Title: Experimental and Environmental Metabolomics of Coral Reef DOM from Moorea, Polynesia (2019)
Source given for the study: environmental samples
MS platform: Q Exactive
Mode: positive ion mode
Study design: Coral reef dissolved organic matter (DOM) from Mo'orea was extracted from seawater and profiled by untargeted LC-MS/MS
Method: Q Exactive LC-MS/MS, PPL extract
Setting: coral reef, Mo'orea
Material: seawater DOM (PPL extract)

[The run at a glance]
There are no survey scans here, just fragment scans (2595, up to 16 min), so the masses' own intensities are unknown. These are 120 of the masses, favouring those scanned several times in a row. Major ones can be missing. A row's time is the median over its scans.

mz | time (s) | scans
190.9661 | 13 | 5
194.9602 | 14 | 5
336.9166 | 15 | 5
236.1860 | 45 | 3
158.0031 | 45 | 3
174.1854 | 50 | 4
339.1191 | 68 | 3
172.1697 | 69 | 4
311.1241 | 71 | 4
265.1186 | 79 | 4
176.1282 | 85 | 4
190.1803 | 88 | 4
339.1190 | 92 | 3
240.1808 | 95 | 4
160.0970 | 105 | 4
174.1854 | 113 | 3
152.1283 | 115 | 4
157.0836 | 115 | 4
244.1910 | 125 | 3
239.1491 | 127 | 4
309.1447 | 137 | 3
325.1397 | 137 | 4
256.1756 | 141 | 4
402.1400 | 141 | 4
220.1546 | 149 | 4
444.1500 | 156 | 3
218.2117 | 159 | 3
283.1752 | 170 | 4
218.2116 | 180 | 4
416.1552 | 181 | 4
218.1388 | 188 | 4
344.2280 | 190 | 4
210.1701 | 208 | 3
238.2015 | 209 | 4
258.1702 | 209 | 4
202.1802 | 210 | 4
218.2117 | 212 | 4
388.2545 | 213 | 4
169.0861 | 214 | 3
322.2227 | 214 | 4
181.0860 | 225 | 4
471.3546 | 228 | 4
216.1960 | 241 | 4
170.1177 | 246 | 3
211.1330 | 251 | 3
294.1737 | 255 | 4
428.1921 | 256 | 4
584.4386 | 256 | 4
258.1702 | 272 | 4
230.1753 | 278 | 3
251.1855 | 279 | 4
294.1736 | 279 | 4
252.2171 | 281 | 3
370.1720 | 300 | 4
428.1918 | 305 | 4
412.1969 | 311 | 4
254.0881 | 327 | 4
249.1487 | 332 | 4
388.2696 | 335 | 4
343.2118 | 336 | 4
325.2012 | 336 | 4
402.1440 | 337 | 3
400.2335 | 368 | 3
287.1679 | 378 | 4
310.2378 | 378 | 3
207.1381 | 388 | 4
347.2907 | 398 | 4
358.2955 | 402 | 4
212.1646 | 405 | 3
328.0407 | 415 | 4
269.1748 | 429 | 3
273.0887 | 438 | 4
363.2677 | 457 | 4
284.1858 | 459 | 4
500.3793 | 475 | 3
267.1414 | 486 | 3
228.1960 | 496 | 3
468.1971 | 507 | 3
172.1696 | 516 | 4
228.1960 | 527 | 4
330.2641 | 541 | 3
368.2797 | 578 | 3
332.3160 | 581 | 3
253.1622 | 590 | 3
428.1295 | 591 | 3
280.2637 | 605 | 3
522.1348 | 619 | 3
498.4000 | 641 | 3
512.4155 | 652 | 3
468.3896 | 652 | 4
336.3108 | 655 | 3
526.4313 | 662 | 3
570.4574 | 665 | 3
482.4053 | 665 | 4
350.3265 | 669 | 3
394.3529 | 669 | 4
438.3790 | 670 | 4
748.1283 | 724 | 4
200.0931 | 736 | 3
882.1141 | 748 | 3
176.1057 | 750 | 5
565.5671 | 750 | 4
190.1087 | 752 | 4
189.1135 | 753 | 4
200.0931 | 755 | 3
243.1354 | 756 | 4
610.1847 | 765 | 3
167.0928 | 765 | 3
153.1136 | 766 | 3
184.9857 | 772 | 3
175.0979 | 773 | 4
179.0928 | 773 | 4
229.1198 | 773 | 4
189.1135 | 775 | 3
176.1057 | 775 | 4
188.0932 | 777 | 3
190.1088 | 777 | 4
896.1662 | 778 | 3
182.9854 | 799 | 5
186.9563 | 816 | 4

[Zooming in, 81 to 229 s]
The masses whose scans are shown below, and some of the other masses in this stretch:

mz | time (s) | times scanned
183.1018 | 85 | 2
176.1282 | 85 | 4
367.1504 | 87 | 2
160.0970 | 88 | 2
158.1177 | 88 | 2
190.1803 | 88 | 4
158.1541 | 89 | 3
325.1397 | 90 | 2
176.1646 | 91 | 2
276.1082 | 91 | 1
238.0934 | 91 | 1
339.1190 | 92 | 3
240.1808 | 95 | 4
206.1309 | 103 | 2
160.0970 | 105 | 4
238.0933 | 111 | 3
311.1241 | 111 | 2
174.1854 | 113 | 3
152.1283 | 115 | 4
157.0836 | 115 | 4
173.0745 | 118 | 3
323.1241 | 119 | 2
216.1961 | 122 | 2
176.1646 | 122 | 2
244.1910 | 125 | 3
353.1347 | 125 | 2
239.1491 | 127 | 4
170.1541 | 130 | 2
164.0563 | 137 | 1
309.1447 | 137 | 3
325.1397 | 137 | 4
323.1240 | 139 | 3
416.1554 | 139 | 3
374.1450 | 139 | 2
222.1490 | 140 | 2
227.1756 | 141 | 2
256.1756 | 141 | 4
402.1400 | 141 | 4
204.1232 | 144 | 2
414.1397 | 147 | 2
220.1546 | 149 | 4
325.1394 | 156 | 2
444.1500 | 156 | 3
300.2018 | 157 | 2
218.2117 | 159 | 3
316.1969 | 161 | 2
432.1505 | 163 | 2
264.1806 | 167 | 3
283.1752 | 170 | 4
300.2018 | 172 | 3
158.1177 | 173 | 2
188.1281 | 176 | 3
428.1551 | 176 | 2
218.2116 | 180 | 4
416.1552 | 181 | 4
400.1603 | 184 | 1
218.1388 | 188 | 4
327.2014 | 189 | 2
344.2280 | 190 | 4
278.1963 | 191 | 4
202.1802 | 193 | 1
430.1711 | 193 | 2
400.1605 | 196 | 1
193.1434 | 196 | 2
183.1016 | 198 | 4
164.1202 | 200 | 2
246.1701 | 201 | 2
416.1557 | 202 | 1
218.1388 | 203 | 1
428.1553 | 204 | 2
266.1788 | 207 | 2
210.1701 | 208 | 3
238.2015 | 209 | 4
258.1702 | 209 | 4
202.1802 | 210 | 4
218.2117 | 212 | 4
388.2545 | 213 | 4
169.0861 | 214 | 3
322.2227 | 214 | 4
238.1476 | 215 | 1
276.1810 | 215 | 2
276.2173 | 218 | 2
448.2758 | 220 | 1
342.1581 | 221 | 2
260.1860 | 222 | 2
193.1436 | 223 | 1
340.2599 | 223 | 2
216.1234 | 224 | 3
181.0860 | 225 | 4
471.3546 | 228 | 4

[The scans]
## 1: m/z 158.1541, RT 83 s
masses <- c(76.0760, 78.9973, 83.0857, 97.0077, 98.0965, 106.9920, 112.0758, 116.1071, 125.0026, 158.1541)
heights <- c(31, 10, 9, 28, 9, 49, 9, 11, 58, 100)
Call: C9H20NO+; most likely C9H19NO as [M+H]+. No structure assigned.

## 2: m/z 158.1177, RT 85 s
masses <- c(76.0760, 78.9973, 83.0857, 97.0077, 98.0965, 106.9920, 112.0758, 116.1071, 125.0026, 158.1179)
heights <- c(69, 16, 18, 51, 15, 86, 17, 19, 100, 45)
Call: The ion is C8H16NO2+.

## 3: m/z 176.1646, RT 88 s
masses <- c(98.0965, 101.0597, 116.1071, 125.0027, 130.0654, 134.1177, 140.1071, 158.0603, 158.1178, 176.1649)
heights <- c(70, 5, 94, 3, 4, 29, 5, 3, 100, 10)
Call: C9H22NO2+; most likely C9H21NO2 as [M+H]+. No structure assigned.
Assigned peaks:
- 98.0965 C6H12N+
- 116.1071 C6H14NO+ loss of C3H8O
- 134.1177 C6H16NO2+ loss of C3H6
- 176.1649 C9H22NO2+ precursor

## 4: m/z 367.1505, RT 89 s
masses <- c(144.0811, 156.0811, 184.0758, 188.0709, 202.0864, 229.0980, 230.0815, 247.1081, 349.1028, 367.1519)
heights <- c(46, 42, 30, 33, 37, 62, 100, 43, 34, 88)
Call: Formula candidates: C17H23N2O7+ 0.91. Top candidate: [M+H]+ of C17H22N2O7. Assuming C17H23N2O7+: peaks explained: 247.1081 C13H15N2O3+, 230.0815 C13H12NO3+, 229.0980 C13H13N2O2+, 202.0864 C12H12NO2+, 188.0709 C11H10NO2+, 184.0758 C12H10NO+, 156.0811 C11H10N+, 144.0811 C10H10N+. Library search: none.

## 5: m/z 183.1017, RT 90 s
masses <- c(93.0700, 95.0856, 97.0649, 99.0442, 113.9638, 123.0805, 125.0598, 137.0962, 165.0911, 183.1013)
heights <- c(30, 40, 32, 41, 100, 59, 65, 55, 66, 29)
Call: C10H15O3+; most likely C10H14O3 as [M+H]+. No structure assigned.
Assigned peaks:
- 93.0700 C7H9+ loss of C3H6O3
- 95.0856 C7H11+ loss of C3H4O3
- 97.0649 C6H9O+ loss of C4H6O2
- 99.0442 C5H7O2+ loss of C5H8O
- 123.0805 C8H11O+ loss of C2H4O2
- 125.0598 C7H9O2+ loss of C3H6O
- 137.0962 C9H13O+ loss of CH2O2
- 165.0911 C10H13O2+ loss of H2O
- 183.1013 C10H15O3+ precursor

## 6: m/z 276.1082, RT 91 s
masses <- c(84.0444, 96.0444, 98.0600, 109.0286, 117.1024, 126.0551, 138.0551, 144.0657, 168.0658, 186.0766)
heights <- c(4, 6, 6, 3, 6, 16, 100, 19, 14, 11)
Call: Likely N-Acetylmuramic Acid, CC(=O)NC1C(O)OC(CO)C(O)C1OC(C)C(=O)O (C11H19NO8, [M+H-H2O]+). Class: Organooxygen compounds.
Assigned peaks:
- 96.0444 C5H6NO+
- 98.0600 C5H8NO+
- 126.0551 C6H8NO2+
- 138.0551 C7H8NO2+
- 144.0657 C6H10NO3+
- 168.0658 C8H10NO3+
- 186.0766 C8H12NO4+ loss of C3H6O3
Candidates, with the chance of each:
- N-Acetylmuramic Acid, CC(=O)NC1C(O)OC(CO)C(O)C1OC(C)C(=O)O as [M+H-H2O]+ 0.76
- CC(O)=NC1C2OCC(O2)C(O)C1OC(C)C(=O)O as [M+H]+ 0.13
- something else 0.11

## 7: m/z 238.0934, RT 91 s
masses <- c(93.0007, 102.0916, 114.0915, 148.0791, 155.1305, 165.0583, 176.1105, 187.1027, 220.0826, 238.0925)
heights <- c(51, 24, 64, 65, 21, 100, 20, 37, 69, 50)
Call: Losses from the precursor: H2O to 220.0826. Fragments with one fitting formula: 114.0915 C6H12NO+, 102.0916 C5H12NO+. No formula scored well. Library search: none.

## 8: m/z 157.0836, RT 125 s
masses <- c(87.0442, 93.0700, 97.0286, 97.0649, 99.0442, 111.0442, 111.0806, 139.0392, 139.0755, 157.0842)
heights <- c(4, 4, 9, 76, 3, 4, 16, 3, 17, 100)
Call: C6H14NaO3+; most likely C6H14O3 as [M+Na]+. No structure assigned. Another ion of the same compound would help confirm this.
Assigned peaks:
- 87.0442 C4H7O2+
- 97.0649 C6H9O+
- 157.0842 C6H14NaO3+ precursor

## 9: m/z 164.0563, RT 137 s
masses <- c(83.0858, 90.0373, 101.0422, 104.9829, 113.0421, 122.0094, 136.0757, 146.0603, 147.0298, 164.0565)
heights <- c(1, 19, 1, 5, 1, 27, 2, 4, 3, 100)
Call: C6H14NS2+; most likely C6H13NS2 as [M+H]+. No structure assigned. Class: Dithiolanes.
Assigned peaks:
- 90.0373 C3H8NS+ loss of C3H6S
- 104.9829 C3H5S2+ loss of C3H9N
- 122.0094 C3H8NS2+ loss of C3H6
- 147.0298 C6H11S2+ loss of NH3
- 164.0565 C6H14NS2+ precursor
Candidates for C6H13NS2 [M+H]+, with the chance of each:
- CC1CSSCC(C)N1 (in silico) 0.13
- 3,7-dimethyl-1,2,5-dithiazepane, CC1CNCC(C)SS1 0.04
- C=CCSSCCCN (in silico) 0.03
- CC1CNSCC(C)S1 (in silico) 0.03
- something else 0.77

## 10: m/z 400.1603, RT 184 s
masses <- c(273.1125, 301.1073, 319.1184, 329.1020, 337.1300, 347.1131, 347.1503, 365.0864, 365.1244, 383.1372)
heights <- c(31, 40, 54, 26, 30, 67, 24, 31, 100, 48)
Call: C18H26NO9+; most likely C18H22O9 as [M+NH4]+. No structure assigned.
Assigned peaks:
- 273.1125 C16H17O4+
- 301.1073 C17H17O5+
- 319.1184 C17H19O6+
- 329.1020 C18H17O6+
- 347.1131 C18H19O7+ loss of 2 H2O + NH3
- 365.1244 C18H21O8+ loss of H2O + NH3

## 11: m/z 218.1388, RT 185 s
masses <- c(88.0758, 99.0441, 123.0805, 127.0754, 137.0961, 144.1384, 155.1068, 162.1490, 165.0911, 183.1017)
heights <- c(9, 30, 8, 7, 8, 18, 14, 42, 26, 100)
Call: The ion is C10H20NO4+.
Assigned peaks:
- 99.0441 C5H7O2+
- 123.0805 C8H11O+
- 127.0754 C7H11O2+ loss of C3H9NO2
- 137.0961 C9H13O+
- 155.1068 C9H15O2+ loss of CH5NO2
- 162.1490 C8H20NO2+ loss of C2O2
- 165.0911 C10H13O2+ loss of 2 H2O + NH3
- 183.1017 C10H15O3+ loss of H2O + NH3

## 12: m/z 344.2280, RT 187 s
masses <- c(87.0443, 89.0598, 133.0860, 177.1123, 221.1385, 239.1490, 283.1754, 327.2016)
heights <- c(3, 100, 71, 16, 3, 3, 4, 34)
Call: [M+NH4]+ of C14H30O8: heptaethylene glycol, OCCOCCOCCOCCOCCOCCOCCO. Class: Organooxygen compounds.
Assigned peaks:
- 89.0598 C4H9O2+ (piece *CCOCCO)
- 133.0860 C6H13O3+ (piece *CCOCCOCCO)
- 177.1123 C8H17O4+ (piece *CCOCCOCCOCCO)
- 327.2016 C14H31O8+ loss of NH3
Candidates for C14H30O8 [M+NH4]+, with the chance of each:
- heptaethylene glycol, OCCOCCOCCOCCOCCOCCOCCO 0.96
- something else 0.04

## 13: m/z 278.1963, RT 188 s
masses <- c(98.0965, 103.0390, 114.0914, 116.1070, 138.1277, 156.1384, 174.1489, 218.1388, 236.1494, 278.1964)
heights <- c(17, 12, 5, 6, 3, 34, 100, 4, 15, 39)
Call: The ion is C13H28NO5+. Class: Carboxylic acids and derivatives.
Assigned peaks:
- 98.0965 C6H12N+
- 103.0390 C4H7O3+
- 114.0914 C6H12NO+
- 116.1070 C6H14NO+
- 156.1384 C9H18NO+
- 174.1489 C9H20NO2+
- 236.1494 C10H22NO5+ loss of C3H6
- 278.1964 C13H28NO5+ precursor

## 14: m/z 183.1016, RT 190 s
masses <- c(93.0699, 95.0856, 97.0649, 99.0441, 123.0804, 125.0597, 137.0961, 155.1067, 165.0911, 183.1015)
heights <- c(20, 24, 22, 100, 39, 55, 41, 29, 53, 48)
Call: The ion is C10H15O3+.
Assigned peaks:
- 93.0699 C7H9+ loss of C3H6O3
- 95.0856 C7H11+ loss of C3H4O3
- 97.0649 C6H9O+ loss of C4H6O2
- 99.0441 C5H7O2+ loss of C5H8O
- 123.0804 C8H11O+ loss of C2H4O2
- 125.0597 C7H9O2+ loss of C3H6O
- 137.0961 C9H13O+ loss of CH2O2
- 155.1067 C9H15O2+ loss of CO
- 165.0911 C10H13O2+ loss of H2O
- 183.1015 C10H15O3+ precursor

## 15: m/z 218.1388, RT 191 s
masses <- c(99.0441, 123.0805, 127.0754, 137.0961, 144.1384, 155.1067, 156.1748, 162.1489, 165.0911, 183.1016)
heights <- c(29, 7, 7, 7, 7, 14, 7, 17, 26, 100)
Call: The ion is C10H20NO4+.
Assigned peaks:
- 99.0441 C5H7O2+
- 123.0805 C8H11O+
- 127.0754 C7H11O2+ loss of C3H9NO2
- 137.0961 C9H13O+
- 155.1067 C9H15O2+ loss of CH5NO2
- 162.1489 C8H20NO2+ loss of C2O2
- 165.0911 C10H13O2+ loss of 2 H2O + NH3
- 183.1016 C10H15O3+ loss of H2O + NH3

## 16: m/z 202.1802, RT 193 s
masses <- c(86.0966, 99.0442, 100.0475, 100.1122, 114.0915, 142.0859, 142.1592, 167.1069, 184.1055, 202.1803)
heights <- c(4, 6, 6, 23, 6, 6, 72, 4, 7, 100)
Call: C11H24NO2+; most likely C11H23NO2 as [M+H]+. No structure assigned.
Assigned peaks:
- 86.0966 C5H12N+
- 99.0442 C5H7O2+
- 100.1122 C6H14N+
- 114.0915 C6H12NO+ loss of C5H12O
- 142.1592 C9H20N+ loss of C2H4O2
- 202.1803 C11H24NO2+ precursor

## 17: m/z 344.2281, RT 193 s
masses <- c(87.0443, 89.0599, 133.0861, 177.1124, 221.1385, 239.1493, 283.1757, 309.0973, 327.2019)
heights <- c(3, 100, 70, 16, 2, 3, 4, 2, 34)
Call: [M+NH4]+ of C14H30O8: heptaethylene glycol, OCCOCCOCCOCCOCCOCCOCCO. Class: Organooxygen compounds.
Assigned peaks:
- 89.0599 C4H9O2+ (piece *CCOCCO)
- 133.0861 C6H13O3+ (piece *CCOCCOCCO)
- 177.1124 C8H17O4+ (piece *CCOCCOCCOCCO)
- 327.2019 C14H31O8+ loss of NH3
Candidates for C14H30O8 [M+NH4]+, with the chance of each:
- heptaethylene glycol, OCCOCCOCCOCCOCCOCCOCCO 0.96
- something else 0.04

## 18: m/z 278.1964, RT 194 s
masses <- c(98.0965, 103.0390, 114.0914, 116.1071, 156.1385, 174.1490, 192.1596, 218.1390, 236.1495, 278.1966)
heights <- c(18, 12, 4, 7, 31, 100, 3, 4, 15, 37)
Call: The ion is C13H28NO5+. Class: Carboxylic acids and derivatives.
Assigned peaks:
- 98.0965 C6H12N+
- 103.0390 C4H7O3+
- 114.0914 C6H12NO+
- 116.1071 C6H14NO+
- 156.1385 C9H18NO+
- 174.1490 C9H20NO2+
- 236.1495 C10H22NO5+ loss of C3H6
- 278.1966 C13H28NO5+ precursor

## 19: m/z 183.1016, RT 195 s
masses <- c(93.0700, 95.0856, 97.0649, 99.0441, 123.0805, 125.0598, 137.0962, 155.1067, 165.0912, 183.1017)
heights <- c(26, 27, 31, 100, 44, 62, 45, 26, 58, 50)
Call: The ion is C10H15O3+.
Assigned peaks:
- 93.0700 C7H9+ loss of C3H6O3
- 95.0856 C7H11+ loss of C3H4O3
- 97.0649 C6H9O+ loss of C4H6O2
- 99.0441 C5H7O2+ loss of C5H8O
- 123.0805 C8H11O+ loss of C2H4O2
- 125.0598 C7H9O2+ loss of C3H6O
- 137.0962 C9H13O+ loss of CH2O2
- 155.1067 C9H15O2+ loss of CO
- 165.0912 C10H13O2+ loss of H2O
- 183.1017 C10H15O3+ precursor

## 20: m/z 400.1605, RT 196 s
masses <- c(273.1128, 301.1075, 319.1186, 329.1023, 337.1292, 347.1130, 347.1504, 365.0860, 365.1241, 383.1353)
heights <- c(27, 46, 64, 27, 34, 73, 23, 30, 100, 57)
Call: C18H26NO9+; most likely C18H22O9 as [M+NH4]+. No structure assigned.
Assigned peaks:
- 273.1128 C16H17O4+
- 301.1075 C17H17O5+
- 319.1186 C17H19O6+
- 329.1023 C18H17O6+
- 337.1292 C17H21O7+ loss of CH5NO2
- 347.1130 C18H19O7+ loss of 2 H2O + NH3
- 365.1241 C18H21O8+ loss of H2O + NH3

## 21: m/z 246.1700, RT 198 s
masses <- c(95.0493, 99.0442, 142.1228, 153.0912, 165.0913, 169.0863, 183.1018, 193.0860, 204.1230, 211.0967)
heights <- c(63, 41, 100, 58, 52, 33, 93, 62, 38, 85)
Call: The ion is C12H24NO4+.
Assigned peaks:
- 95.0493 C6H7O+
- 99.0442 C5H7O2+
- 153.0912 C9H13O2+
- 165.0913 C10H13O2+
- 169.0863 C9H13O3+
- 183.1018 C10H15O3+
- 204.1230 C9H18NO4+ loss of C3H6

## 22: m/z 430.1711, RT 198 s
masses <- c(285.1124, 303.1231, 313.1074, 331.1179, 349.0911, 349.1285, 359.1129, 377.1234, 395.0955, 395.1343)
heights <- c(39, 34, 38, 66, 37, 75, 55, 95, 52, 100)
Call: C19H28NO10+; most likely C19H24O10 as [M+NH4]+. No structure assigned.
Assigned peaks:
- 285.1124 C17H17O4+
- 303.1231 C17H19O5+
- 313.1074 C18H17O5+
- 331.1179 C18H19O6+
- 349.0911 C17H17O8+
- 349.1285 C18H21O7+
- 359.1129 C19H19O7+
- 377.1234 C19H21O8+ loss of 2 H2O + NH3
- 395.1343 C19H23O9+ loss of H2O + NH3

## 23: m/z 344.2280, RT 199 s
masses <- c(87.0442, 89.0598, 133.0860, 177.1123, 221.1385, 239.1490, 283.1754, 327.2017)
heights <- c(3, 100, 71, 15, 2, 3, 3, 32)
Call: [M+NH4]+ of C14H30O8: heptaethylene glycol, OCCOCCOCCOCCOCCOCCOCCO. Class: Organooxygen compounds.
Assigned peaks:
- 89.0598 C4H9O2+ (piece *CCOCCO)
- 133.0860 C6H13O3+ (piece *CCOCCOCCO)
- 177.1123 C8H17O4+ (piece *CCOCCOCCOCCO)
- 327.2017 C14H31O8+ loss of NH3
Candidates for C14H30O8 [M+NH4]+, with the chance of each:
- heptaethylene glycol, OCCOCCOCCOCCOCCOCCOCCO 0.96
- something else 0.04

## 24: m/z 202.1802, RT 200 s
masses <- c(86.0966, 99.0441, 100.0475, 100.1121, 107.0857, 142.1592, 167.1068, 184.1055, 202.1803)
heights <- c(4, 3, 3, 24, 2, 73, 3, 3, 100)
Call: C11H24NO2+; most likely C11H23NO2 as [M+H]+. No structure assigned.
Assigned peaks:
- 86.0966 C5H12N+
- 100.1121 C6H14N+
- 142.1592 C9H20N+ loss of C2H4O2
- 202.1803 C11H24NO2+ precursor

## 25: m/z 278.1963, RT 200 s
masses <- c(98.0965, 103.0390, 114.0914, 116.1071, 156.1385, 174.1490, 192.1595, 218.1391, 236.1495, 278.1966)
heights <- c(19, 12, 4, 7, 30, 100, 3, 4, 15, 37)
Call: The ion is C13H28NO5+.
Assigned peaks:
- 98.0965 C6H12N+
- 103.0390 C4H7O3+
- 114.0914 C6H12NO+
- 116.1071 C6H14NO+
- 156.1385 C9H18NO+
- 174.1490 C9H20NO2+
- 236.1495 C10H22NO5+ loss of C3H6
- 278.1966 C13H28NO5+ precursor

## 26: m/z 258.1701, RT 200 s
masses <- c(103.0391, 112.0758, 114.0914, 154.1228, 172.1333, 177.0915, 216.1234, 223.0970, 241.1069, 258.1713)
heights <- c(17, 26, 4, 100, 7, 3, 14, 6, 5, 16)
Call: The ion is C13H24NO4+.
Assigned peaks:
- 103.0391 C4H7O3+
- 112.0758 C6H10NO+
- 114.0914 C6H12NO+
- 154.1228 C9H16NO+
- 172.1333 C9H18NO2+ loss of C4H6O2
- 216.1234 C10H18NO4+ loss of C3H6
- 258.1713 C13H24NO4+ precursor

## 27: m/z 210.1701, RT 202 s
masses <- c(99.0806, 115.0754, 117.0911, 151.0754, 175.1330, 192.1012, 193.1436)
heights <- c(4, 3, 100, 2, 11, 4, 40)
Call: C9H24NO4+; most likely C9H20O4 as [M+NH4]+. No structure assigned. Class: Organooxygen compounds.
Assigned peaks:
- 117.0911 C6H13O2+
- 175.1330 C9H19O3+ loss of H2O + NH3
- 193.1436 C9H21O4+ loss of NH3
Candidates for C9H20O4 [M+NH4]+, with the chance of each:
- 1-[2-(2-hydroxypropoxy)propoxy]propan-2-ol, CC(O)COCC(C)OCC(C)O 0.12
- 3-[3-(3-hydroxypropoxy)propoxy]propan-1-ol, OCCCOCCCOCCCO 0.08
- something else 0.80

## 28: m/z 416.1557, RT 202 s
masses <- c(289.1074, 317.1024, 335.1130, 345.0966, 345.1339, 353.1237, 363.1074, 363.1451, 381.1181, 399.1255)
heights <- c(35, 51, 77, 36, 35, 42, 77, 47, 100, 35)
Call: C18H26NO10+; most likely C18H22O10 as [M+NH4]+. No structure assigned.
Assigned peaks:
- 289.1074 C16H17O5+
- 317.1024 C17H17O6+
- 335.1130 C17H19O7+
- 345.0966 C18H17O7+
- 353.1237 C17H21O8+ loss of CH5NO2
- 363.1074 C18H19O8+ loss of 2 H2O + NH3
- 381.1181 C18H21O9+ loss of H2O + NH3

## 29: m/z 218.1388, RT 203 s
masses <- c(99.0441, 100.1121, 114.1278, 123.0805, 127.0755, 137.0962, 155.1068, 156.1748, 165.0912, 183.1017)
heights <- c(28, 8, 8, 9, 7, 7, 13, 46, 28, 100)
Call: C10H20NO4+; most likely C10H16O4 as [M+NH4]+. No structure assigned.
Assigned peaks:
- 99.0441 C5H7O2+
- 123.0805 C8H11O+
- 127.0755 C7H11O2+ loss of C3H9NO2
- 137.0962 C9H13O+
- 155.1068 C9H15O2+ loss of CH5NO2
- 165.0912 C10H13O2+ loss of 2 H2O + NH3
- 183.1017 C10H15O3+ loss of H2O + NH3
Candidates for C10H16O4 [M+NH4]+, with the chance of each:
- 6,9-dioxo-decanoic acid, CC(=O)CCC(=O)CCCCC(=O)O 0.11
- something else 0.89

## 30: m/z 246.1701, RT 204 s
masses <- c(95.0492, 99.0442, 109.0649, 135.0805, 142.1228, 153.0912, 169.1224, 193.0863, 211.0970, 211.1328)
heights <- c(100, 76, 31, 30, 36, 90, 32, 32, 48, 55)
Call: The ion is C12H24NO4+.
Assigned peaks:
- 95.0492 C6H7O+
- 99.0442 C5H7O2+
- 109.0649 C7H9O+
- 135.0805 C9H11O+
- 153.0912 C9H13O2+
- 169.1224 C10H17O2+ loss of C2H7NO2
- 211.1328 C12H19O3+ loss of H2O + NH3

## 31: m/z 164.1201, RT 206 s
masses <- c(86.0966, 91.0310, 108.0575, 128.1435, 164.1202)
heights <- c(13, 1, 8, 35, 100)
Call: C8H19ClN+; most likely C8H18ClN as [M+H]+. No structure assigned. Class: Organonitrogen compounds.
Assigned peaks:
- 86.0966 C5H12N+ loss of C3H7Cl
- 108.0575 C4H11ClN+ loss of C4H8
- 128.1435 C8H18N+ loss of HCl
- 164.1202 C8H19ClN+ precursor
Candidates for C8H18ClN [M+H]+, with the chance of each:
- N-butyl-3-chlorobutan-1-amine, CCCCNCCC(C)Cl 0.14
- N-butyl-2-chlorobutan-1-amine, CCCCNCC(Cl)CC 0.04
- something else 0.82

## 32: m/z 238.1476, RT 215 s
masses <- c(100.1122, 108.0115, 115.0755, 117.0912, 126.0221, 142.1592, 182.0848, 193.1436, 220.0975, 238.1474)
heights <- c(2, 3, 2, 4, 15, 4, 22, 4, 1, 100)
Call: Likely 2-(dibutylamino)ethanesulfonic acid, CCCCN(CCCC)CCS(=O)(=O)O (C10H23NO3S, [M+H]+). Class: Organic sulfonic acids and derivatives.
Assigned peaks:
- 100.1122 C6H14N+
- 108.0115 C2H6NO2S+
- 115.0755 C6H11O2+
- 117.0912 C6H13O2+
- 126.0221 C2H8NO3S+
- 142.1592 C9H20N+ (piece *CN(CCCC)CCCC)
- 182.0848 C6H16NO3S+ (piece *N(CCCC)CCS(=O)(=O)O)
- 238.1474 C10H24NO3S+ precursor
Candidates for C10H23NO3S [M+H]+, with the chance of each:
- 2-(dibutylamino)ethanesulfonic acid, CCCCN(CCCC)CCS(=O)(=O)O 0.72
- something else 0.28

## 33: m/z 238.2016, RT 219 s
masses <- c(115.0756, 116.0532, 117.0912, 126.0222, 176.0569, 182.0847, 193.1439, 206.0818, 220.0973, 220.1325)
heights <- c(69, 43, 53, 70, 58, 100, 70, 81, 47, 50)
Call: Ion formula probably C11H28NO4+. This scan alone may not settle the call.

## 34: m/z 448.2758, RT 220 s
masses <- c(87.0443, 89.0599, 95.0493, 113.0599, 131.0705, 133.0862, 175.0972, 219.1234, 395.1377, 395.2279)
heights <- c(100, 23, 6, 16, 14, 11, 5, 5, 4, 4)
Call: Tentatively OCCOCCOCC(O)COCCOCCOCC(O)COCCOCCO or a related isomer (C18H38O11, [M+NH4]+).
Assigned peaks:
- 87.0443 C4H7O2+
- 89.0599 C4H9O2+
- 95.0493 C6H7O+
- 113.0599 C6H9O2+
- 131.0705 C6H11O3+
- 133.0862 C6H13O3+
- 175.0972 C8H15O4+
- 219.1234 C10H19O5+
- 395.2279 C18H35O9+ loss of 2 H2O + NH3

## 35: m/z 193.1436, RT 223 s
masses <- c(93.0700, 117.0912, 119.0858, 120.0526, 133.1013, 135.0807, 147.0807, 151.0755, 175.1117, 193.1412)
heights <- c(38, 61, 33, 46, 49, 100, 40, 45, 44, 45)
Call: C9H21O4+; most likely C9H20O4 as [M+H]+. No structure assigned.

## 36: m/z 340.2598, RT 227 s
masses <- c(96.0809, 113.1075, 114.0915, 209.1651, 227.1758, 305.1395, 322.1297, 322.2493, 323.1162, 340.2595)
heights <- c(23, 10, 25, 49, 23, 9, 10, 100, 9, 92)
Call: Tentatively O=C1CCCCCNC(=O)CCCCCNC(=O)CCCCCN1 (C18H33N3O3, [M+H]+).
Assigned peaks:
- 96.0809 C6H10N+
- 113.1075 C6H13N2+
- 114.0915 C6H12NO+
- 209.1651 C12H21N2O+
- 227.1758 C12H23N2O2+
- 322.2493 C18H32N3O2+ loss of H2O
- 340.2595 C18H34N3O3+ precursor
Candidates, with the chance of each:
- O=C1CCCCCNC(=O)CCCCCNC(=O)CCCCCN1 as [M+H]+ 0.68
- 6-[6-(6-aminohexanoylamino)hexanoylamino]hexanoic acid, NCCCCCC(=O)NCCCCCC(=O)NCCCCCC(=O)O as [M+H-H2O]+ 0.03
- something else 0.29

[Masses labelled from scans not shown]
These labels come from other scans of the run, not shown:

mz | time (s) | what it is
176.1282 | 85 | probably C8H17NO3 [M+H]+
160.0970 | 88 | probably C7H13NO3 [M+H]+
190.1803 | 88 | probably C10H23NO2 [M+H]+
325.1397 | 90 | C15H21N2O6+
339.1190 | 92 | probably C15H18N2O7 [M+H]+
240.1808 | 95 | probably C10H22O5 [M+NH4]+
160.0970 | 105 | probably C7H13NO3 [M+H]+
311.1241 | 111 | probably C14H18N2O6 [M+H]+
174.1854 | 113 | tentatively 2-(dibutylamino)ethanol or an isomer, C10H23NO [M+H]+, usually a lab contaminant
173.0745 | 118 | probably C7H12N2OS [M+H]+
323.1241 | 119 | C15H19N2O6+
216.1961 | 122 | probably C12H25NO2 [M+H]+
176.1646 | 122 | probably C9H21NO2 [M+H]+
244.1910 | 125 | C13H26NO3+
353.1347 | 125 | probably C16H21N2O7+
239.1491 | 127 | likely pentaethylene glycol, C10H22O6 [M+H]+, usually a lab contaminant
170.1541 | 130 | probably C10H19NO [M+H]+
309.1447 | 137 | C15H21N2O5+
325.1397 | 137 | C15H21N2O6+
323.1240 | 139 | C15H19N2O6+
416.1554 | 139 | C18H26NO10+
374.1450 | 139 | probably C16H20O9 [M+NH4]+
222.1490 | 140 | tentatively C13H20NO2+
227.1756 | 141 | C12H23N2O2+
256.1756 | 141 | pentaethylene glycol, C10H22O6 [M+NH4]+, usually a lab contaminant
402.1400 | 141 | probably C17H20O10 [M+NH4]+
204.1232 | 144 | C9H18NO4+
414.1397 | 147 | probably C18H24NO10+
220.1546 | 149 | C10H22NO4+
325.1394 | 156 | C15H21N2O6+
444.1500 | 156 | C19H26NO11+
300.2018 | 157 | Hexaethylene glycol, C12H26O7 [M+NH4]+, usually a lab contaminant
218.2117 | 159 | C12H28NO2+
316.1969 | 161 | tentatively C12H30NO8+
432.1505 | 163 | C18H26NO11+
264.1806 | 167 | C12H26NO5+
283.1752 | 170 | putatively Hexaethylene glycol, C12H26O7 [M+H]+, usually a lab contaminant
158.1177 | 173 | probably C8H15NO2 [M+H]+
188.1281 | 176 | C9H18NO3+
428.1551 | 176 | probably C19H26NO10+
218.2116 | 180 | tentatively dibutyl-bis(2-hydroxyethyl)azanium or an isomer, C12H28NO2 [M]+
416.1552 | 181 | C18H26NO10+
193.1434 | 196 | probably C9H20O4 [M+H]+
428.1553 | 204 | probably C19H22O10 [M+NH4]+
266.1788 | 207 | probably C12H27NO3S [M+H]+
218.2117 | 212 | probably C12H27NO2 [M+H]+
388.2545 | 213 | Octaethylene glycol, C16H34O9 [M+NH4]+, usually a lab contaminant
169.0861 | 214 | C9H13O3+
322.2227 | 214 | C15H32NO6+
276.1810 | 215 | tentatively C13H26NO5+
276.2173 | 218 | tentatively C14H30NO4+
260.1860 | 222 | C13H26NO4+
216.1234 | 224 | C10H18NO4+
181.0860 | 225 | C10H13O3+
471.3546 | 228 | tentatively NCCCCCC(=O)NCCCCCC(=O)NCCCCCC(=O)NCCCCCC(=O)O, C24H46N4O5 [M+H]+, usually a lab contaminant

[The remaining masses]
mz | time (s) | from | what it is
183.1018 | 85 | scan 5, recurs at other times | probably C10H14O3 [M+H]+ (perhaps background, or a peak's tail)
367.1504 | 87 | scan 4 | unlabelled
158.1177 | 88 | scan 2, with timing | probably [M+H-H2O]+ of the molecule that gives 176.1282 (C8H17NO3)
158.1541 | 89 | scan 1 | probably C9H19NO [M+H]+
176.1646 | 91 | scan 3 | probably C9H21NO2 [M+H]+
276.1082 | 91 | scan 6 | likely N-Acetylmuramic Acid, C11H19NO8 [M+H-H2O]+
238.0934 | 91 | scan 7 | unlabelled
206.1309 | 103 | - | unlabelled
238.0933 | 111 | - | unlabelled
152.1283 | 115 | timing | probably [M+NH4]+ of the molecule that gives 157.0836 (C6H14O3)
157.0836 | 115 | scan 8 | probably C6H14O3 [M+Na]+
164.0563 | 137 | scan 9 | probably C6H13NS2 [M+H]+
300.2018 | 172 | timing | probably [M+NH4]+ of the molecule that gives 283.1752 (putatively Hexaethylene glycol), usually a lab contaminant
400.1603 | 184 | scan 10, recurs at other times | probably C18H22O9 [M+NH4]+ (perhaps background, or a peak's tail)
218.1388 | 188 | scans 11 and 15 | C10H20NO4+
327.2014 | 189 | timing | probably [M+H]+ of the molecule that gives 344.2280 (heptaethylene glycol), usually a lab contaminant
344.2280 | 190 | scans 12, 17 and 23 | heptaethylene glycol, C14H30O8 [M+NH4]+, usually a lab contaminant
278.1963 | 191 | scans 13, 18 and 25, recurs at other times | C13H28NO5+ (perhaps background, or a peak's tail)
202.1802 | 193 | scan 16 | probably C11H23NO2 [M+H]+
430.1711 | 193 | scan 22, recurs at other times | probably C19H24O10 [M+NH4]+ (perhaps background, or a peak's tail)
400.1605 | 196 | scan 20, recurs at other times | probably C18H22O9 [M+NH4]+ (perhaps background, or a peak's tail)
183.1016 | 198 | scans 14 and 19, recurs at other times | C10H15O3+ (perhaps background, or a peak's tail)
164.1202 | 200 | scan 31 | probably C8H18ClN [M+H]+
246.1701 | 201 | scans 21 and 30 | C12H24NO4+
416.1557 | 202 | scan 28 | probably C18H22O10 [M+NH4]+
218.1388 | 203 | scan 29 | probably C10H16O4 [M+NH4]+
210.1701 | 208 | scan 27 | probably C9H20O4 [M+NH4]+
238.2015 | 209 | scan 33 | tentatively C11H28NO4+
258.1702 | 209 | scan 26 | C13H24NO4+
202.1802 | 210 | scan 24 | probably C11H23NO2 [M+H]+
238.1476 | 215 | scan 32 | likely 2-(dibutylamino)ethanesulfonic acid, C10H23NO3S [M+H]+
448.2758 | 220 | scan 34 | tentatively OCCOCCOCC(O)COCCOCCOCC(O)COCCOCCO or an isomer, C18H38O11 [M+NH4]+, usually a lab contaminant
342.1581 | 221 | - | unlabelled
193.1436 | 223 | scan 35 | probably C9H20O4 [M+H]+
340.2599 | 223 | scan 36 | tentatively O=C1CCCCCNC(=O)CCCCCNC(=O)CCCCCN1, C18H33N3O3 [M+H]+, usually a lab contaminant

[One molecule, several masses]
- At 85 s, 2 masses probably come from one molecule, C8H17NO3: 176.1282 [M+H]+ and 158.1177 [M+H-H2O]+.
- At 115 s, 2 masses probably come from one molecule, C6H14O3: 157.0836 [M+Na]+ and 152.1283 [M+NH4]+.
- At 170 s, 2 masses probably come from one molecule, putatively Hexaethylene glycol (C12H26O7), usually a lab contaminant: 283.1752 [M+H]+ and 300.2018 [M+NH4]+.
- At 190 s, 2 masses probably come from one molecule, heptaethylene glycol (C14H30O8), usually a lab contaminant: 344.2280 [M+NH4]+ and 327.2014 [M+H]+.